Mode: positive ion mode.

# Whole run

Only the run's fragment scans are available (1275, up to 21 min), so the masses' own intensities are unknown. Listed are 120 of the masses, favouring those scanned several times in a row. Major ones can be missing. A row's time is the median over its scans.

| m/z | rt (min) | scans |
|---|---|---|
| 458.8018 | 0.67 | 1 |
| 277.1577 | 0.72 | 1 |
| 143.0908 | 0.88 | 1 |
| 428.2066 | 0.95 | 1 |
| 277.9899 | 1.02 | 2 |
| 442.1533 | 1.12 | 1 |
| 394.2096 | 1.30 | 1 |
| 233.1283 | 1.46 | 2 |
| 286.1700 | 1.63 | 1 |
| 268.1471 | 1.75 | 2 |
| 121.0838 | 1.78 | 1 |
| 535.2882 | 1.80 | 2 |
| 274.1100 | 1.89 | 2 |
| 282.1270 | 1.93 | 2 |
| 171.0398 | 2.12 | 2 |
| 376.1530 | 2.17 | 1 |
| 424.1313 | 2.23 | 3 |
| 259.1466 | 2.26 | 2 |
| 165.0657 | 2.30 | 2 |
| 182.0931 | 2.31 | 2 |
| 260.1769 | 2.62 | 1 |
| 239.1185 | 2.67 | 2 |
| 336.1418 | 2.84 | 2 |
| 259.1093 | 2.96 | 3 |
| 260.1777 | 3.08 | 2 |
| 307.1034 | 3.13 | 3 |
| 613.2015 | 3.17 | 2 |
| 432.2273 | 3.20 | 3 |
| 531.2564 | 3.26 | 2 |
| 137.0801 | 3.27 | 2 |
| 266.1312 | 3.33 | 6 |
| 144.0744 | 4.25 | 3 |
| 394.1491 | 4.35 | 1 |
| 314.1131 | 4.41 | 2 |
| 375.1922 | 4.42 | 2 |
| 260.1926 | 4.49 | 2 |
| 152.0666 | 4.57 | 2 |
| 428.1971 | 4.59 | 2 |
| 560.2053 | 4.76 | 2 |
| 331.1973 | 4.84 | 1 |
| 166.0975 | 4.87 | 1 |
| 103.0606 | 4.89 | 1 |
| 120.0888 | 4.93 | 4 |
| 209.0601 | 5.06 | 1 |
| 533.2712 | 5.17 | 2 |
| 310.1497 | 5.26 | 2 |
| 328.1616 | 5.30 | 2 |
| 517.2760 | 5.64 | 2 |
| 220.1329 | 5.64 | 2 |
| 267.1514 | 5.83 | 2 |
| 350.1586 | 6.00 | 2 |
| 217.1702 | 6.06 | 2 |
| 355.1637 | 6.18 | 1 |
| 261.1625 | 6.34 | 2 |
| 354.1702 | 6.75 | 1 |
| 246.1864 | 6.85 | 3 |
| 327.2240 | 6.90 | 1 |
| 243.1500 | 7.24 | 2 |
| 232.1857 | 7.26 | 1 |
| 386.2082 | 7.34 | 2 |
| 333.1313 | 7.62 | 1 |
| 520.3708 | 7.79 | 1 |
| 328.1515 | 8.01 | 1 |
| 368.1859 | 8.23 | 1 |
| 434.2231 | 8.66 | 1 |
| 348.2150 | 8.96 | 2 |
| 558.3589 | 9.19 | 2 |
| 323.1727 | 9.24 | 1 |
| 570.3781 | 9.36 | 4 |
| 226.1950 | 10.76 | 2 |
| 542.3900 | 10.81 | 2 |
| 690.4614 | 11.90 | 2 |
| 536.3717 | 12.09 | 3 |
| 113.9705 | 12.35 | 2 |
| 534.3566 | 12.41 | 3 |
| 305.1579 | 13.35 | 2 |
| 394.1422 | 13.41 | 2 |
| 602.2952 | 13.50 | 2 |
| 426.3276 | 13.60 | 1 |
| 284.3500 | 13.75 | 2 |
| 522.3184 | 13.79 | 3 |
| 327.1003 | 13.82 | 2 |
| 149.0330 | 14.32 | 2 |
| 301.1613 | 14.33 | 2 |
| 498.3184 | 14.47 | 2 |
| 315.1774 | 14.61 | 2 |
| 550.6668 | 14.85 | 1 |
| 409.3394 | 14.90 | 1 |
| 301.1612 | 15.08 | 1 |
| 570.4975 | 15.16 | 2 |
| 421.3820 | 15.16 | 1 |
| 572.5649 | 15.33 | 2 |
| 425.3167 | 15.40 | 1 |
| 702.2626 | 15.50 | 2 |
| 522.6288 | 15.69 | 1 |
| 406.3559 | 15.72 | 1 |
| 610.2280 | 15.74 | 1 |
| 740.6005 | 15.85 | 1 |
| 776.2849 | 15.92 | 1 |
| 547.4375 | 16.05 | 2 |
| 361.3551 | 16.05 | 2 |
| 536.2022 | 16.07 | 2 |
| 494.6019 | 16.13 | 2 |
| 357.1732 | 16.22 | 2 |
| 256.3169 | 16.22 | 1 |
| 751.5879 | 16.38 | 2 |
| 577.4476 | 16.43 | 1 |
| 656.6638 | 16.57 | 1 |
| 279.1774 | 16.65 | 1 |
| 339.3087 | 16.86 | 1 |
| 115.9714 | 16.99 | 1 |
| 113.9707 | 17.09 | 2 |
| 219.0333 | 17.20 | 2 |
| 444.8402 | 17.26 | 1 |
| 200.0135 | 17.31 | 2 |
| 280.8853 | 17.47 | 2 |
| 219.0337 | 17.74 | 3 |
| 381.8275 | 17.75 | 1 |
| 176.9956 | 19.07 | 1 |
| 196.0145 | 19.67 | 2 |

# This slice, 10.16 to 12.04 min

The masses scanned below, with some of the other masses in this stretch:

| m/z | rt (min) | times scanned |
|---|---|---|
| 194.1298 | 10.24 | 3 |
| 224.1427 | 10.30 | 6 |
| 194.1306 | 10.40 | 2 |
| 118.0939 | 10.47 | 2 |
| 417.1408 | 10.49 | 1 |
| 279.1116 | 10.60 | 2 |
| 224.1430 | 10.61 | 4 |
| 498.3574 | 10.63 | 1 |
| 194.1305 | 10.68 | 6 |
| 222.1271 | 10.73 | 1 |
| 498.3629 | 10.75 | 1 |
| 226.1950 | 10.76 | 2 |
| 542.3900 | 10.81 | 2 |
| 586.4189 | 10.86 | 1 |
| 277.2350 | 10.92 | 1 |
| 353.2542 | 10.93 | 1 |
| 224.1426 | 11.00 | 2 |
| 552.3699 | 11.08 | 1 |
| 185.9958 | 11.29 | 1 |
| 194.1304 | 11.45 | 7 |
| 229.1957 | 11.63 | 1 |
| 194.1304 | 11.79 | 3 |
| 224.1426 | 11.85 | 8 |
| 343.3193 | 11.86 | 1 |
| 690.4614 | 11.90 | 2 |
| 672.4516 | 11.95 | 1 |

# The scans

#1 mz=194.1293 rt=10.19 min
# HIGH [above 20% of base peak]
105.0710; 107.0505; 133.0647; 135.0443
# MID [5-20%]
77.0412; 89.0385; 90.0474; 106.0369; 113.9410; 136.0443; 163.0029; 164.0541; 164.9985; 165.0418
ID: Tentative composition C10H16N3O+. A better scan would help confirm this.

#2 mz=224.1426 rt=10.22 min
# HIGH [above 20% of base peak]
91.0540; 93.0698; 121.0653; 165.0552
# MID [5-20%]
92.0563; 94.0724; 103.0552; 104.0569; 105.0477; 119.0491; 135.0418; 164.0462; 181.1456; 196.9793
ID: Tentative formulas, best first: C11H18N3O2+ 0.12.

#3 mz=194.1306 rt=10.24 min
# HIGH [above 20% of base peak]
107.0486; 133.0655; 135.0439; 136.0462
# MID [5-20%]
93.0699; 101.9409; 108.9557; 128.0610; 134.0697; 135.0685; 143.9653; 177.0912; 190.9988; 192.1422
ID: The ion is C10H16N3O+. A better scan would help confirm this.

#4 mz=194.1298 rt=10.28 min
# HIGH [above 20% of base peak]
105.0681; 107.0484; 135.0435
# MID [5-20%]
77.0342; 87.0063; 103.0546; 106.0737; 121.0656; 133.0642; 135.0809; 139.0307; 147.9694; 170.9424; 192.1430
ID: The ion is C10H16N3O+. A better scan would help confirm this.

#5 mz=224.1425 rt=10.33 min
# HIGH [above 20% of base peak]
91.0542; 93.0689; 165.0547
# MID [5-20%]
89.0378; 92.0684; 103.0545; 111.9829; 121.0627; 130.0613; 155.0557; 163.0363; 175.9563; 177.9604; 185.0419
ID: Tentative formulas, best first: C11H18N3O2+ 0.12.

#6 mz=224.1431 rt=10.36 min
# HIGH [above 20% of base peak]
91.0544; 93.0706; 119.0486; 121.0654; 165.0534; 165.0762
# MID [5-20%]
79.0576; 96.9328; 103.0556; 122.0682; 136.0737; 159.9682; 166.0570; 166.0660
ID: Small ions: 93.0706 C7H9+.

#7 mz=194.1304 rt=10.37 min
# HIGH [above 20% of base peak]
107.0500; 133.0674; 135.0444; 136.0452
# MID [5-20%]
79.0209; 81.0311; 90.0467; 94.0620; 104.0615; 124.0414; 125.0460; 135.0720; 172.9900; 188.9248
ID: The ion is C10H16N3O+. A better scan would help confirm this. Much of the strong signal is not assigned to this ion.

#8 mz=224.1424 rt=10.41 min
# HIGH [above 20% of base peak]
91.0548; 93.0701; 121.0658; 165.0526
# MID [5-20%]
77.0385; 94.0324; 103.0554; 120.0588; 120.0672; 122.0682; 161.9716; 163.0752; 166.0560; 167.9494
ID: Tentative formulas, best first: C11H18N3O2+ 0.30. Small ions: 91.0548 C7H7+. Commonly read as 91.0548 (benzyl or tropylium), though other structures fit.

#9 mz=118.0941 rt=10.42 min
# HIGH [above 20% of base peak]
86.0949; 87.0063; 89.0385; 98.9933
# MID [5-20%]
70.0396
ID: No confident match or formula.

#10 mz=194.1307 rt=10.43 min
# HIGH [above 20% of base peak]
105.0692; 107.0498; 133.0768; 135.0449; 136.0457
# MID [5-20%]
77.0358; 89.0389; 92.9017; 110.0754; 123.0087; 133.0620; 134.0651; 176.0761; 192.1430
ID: The ion is C10H16N3O+. A better scan would help confirm this.
Assigned peaks: 89.0389 C7H5+ | 105.0692 C8H9+ (loss of C2H7N3O) | 107.0498 C7H7O+ (loss of C3H9N3) | 133.0768 C8H9N2+ (loss of C2H7NO)
Candidates for C10H15N3O [M+H]+, with the chance of each: Guanoxyfen, N=C(N)NCCCOc1ccccc1, p=0.39 | N-[2-(1H-imidazol-5-yl)ethyl]-3-methylbut-2-enamide, CC(C)=CC(=O)NCCc1cnc[nH]1, p=0.09 | N-(4-aminobutyl)pyridine-2-carboxamide, NCCCCNC(=O)c1ccccn1, p=0.03 | something else, p=0.49

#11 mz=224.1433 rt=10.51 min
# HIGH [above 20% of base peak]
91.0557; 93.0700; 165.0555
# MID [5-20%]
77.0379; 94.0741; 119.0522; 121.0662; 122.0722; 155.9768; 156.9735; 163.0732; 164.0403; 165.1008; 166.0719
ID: Tentative formulas, best first: C8H22N3O2S+ 0.10.

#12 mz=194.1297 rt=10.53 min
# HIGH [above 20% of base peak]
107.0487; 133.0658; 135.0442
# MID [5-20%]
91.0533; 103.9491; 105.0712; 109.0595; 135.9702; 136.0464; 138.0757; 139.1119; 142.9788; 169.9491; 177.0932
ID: The ion is C10H16N3O+. A better scan would help confirm this.

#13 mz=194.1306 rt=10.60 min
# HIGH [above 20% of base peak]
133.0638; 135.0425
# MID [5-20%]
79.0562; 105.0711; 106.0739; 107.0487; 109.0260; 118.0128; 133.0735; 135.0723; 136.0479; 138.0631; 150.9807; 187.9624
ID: The ion is C10H16N3O+. A better scan would help confirm this.

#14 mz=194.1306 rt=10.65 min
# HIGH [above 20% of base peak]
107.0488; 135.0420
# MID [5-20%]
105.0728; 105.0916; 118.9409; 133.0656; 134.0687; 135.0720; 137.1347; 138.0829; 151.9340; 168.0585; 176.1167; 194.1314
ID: The ion is C10H16N3O+. A better scan would help confirm this.
Assigned peaks: 107.0488 C7H7O+ (loss of C3H9N3) | 133.0656 C9H9O+ (loss of CH7N3) | 176.1167 C10H14N3+ (loss of H2O)
Candidates for C10H15N3O [M+H]+, with the chance of each: Guanoxyfen, N=C(N)NCCCOc1ccccc1, p=0.35 | N-[2-(1H-imidazol-5-yl)ethyl]-3-methylbut-2-enamide, CC(C)=CC(=O)NCCc1cnc[nH]1, p=0.08 | something else, p=0.57

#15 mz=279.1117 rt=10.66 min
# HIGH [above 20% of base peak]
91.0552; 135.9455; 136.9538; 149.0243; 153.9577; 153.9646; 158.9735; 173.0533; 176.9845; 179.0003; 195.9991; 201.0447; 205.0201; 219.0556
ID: Unassigned.

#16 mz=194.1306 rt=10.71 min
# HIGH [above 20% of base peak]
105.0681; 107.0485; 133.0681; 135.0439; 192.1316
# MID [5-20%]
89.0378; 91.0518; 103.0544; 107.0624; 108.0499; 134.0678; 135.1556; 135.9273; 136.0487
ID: The ion is C10H16N3O+. A better scan would help confirm this.

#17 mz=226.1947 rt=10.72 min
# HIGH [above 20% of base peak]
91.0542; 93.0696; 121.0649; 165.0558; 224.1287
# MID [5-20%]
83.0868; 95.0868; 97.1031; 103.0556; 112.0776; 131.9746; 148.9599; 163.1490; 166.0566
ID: Small ions: 112.0776 C6H10NO+, 97.1031 C7H13+, 95.0868 C7H11+, 83.0868 C6H11+.

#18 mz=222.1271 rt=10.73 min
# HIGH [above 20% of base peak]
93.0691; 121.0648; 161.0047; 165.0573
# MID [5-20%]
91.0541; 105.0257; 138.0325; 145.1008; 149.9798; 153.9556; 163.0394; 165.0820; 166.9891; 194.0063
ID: Not annotated.

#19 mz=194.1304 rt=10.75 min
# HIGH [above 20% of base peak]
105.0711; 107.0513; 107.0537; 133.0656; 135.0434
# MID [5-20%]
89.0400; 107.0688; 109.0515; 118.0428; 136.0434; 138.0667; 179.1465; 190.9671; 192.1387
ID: The ion is C10H16N3O+. A better scan would help confirm this.

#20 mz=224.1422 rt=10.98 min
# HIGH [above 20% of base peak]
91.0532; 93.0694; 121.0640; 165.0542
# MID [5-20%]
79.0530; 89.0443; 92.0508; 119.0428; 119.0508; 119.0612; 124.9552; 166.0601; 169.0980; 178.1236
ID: Tentative formulas, best first: C11H18N3O2+ 0.23.

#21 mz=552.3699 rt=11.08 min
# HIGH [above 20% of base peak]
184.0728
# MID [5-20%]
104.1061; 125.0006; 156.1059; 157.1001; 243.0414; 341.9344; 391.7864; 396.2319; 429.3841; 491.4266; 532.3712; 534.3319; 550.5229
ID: Tentative composition C27H55NO8P+.
Assigned peaks: 104.1061 C5H14NO+ | 125.0006 C2H6O4P+ | 157.1001 C12H13+ | 184.0728 C5H15NO4P+

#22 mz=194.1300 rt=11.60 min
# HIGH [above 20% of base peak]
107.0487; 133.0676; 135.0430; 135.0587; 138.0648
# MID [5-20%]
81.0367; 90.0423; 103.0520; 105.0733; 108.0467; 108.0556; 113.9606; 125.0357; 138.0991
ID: The ion is C10H16N3O+. A better scan would help confirm this.

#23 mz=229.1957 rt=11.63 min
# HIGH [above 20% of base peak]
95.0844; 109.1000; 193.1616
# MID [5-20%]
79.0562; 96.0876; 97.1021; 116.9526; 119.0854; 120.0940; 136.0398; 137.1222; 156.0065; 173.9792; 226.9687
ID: Tentative composition C12H25N2O2+. A better scan would help confirm this. Much of the strong signal is not assigned to this ion.

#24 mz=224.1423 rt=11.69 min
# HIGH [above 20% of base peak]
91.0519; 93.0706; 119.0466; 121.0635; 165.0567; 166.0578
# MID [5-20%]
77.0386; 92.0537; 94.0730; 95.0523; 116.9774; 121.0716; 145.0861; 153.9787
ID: Small ions: 93.0706 C7H9+.

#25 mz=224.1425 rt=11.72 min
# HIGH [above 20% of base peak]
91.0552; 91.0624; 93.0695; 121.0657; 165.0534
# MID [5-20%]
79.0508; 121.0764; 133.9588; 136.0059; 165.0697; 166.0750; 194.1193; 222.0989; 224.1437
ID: Tentative formulas, best first: C11H18N3O2+ 0.11.

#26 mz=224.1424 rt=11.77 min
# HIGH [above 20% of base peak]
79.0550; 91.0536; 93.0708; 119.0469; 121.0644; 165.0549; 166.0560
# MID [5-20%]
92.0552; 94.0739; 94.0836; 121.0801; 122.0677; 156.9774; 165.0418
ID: Tentative formulas, best first: C11H18N3O2+ 0.08. Small ions: 93.0708 C7H9+, 79.0550 C6H7+.

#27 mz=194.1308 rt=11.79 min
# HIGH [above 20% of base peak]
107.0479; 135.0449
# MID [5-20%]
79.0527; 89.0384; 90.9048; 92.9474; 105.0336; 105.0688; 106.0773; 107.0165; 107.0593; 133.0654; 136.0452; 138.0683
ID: Tentative composition C10H16N3O+. The call may need more than this one scan. Much of the strong signal is not assigned to this ion.

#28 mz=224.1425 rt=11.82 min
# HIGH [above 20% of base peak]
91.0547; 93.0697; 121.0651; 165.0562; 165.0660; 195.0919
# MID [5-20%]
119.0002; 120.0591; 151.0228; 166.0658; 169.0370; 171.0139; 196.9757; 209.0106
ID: Neutral losses: C3H9N to 165.0660.

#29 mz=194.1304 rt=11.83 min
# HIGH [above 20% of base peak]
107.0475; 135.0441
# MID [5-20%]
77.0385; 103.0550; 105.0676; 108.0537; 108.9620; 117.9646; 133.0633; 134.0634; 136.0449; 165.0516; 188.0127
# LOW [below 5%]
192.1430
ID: Tentative composition C10H16N3O+. The call may need more than this one scan.

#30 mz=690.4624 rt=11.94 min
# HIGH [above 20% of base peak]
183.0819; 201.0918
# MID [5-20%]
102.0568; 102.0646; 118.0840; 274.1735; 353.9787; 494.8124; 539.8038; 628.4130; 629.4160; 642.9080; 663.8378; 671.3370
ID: Small ions: 102.0646 C3H8N3O+, 102.0568 C4H8NO2+.

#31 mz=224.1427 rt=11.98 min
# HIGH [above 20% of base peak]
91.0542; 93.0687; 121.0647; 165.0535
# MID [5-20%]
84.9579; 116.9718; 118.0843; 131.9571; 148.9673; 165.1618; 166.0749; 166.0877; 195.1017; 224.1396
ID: Tentative formulas, best first: C11H18N3O2+ 0.09.

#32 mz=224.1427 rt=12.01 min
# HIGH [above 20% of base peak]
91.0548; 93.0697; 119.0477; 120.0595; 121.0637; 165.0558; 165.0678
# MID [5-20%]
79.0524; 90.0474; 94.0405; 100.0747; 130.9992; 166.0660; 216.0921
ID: Tentative formulas, best first: C8H22N3O2S+ 0.13. Neutral losses: C3H9N to 165.0678.

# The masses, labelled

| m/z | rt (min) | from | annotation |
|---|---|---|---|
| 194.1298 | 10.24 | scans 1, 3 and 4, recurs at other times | tentatively C10H16N3O+ (perhaps background, or a peak's tail) |
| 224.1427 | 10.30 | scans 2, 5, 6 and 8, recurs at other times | unknown (perhaps background, or a peak's tail) |
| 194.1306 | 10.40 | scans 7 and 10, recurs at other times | probably C10H16N3O+ (the spectrum may be mixed) (perhaps background, or a peak's tail) |
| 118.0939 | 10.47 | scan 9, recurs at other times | unknown (perhaps background, or a peak's tail) |
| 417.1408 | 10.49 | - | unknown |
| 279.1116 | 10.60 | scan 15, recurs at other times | unknown (perhaps background, or a peak's tail) |
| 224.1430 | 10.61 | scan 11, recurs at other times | unknown (perhaps background, or a peak's tail) |
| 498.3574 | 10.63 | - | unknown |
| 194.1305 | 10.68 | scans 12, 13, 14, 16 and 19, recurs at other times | probably C10H16N3O+ (perhaps background, or a peak's tail) |
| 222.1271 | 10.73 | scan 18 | unknown |
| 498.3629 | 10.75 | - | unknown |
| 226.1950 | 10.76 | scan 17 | unknown |
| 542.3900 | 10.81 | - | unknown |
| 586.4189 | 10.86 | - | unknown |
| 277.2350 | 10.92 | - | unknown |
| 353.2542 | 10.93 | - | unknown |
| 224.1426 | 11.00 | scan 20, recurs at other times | unknown (perhaps background, or a peak's tail) |
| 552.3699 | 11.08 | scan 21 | tentatively C27H55NO8P+ |
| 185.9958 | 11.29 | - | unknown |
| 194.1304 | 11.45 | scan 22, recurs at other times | probably C10H16N3O+ (perhaps background, or a peak's tail) |
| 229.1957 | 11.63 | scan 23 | tentatively C12H25N2O2+ (the spectrum may be mixed) |
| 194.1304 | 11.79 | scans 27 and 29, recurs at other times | tentatively C10H16N3O+ (the spectrum may be mixed) (perhaps background, or a peak's tail) |
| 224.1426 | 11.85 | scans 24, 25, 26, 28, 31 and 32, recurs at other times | unknown (perhaps background, or a peak's tail) |
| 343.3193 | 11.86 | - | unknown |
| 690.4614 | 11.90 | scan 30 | unknown |
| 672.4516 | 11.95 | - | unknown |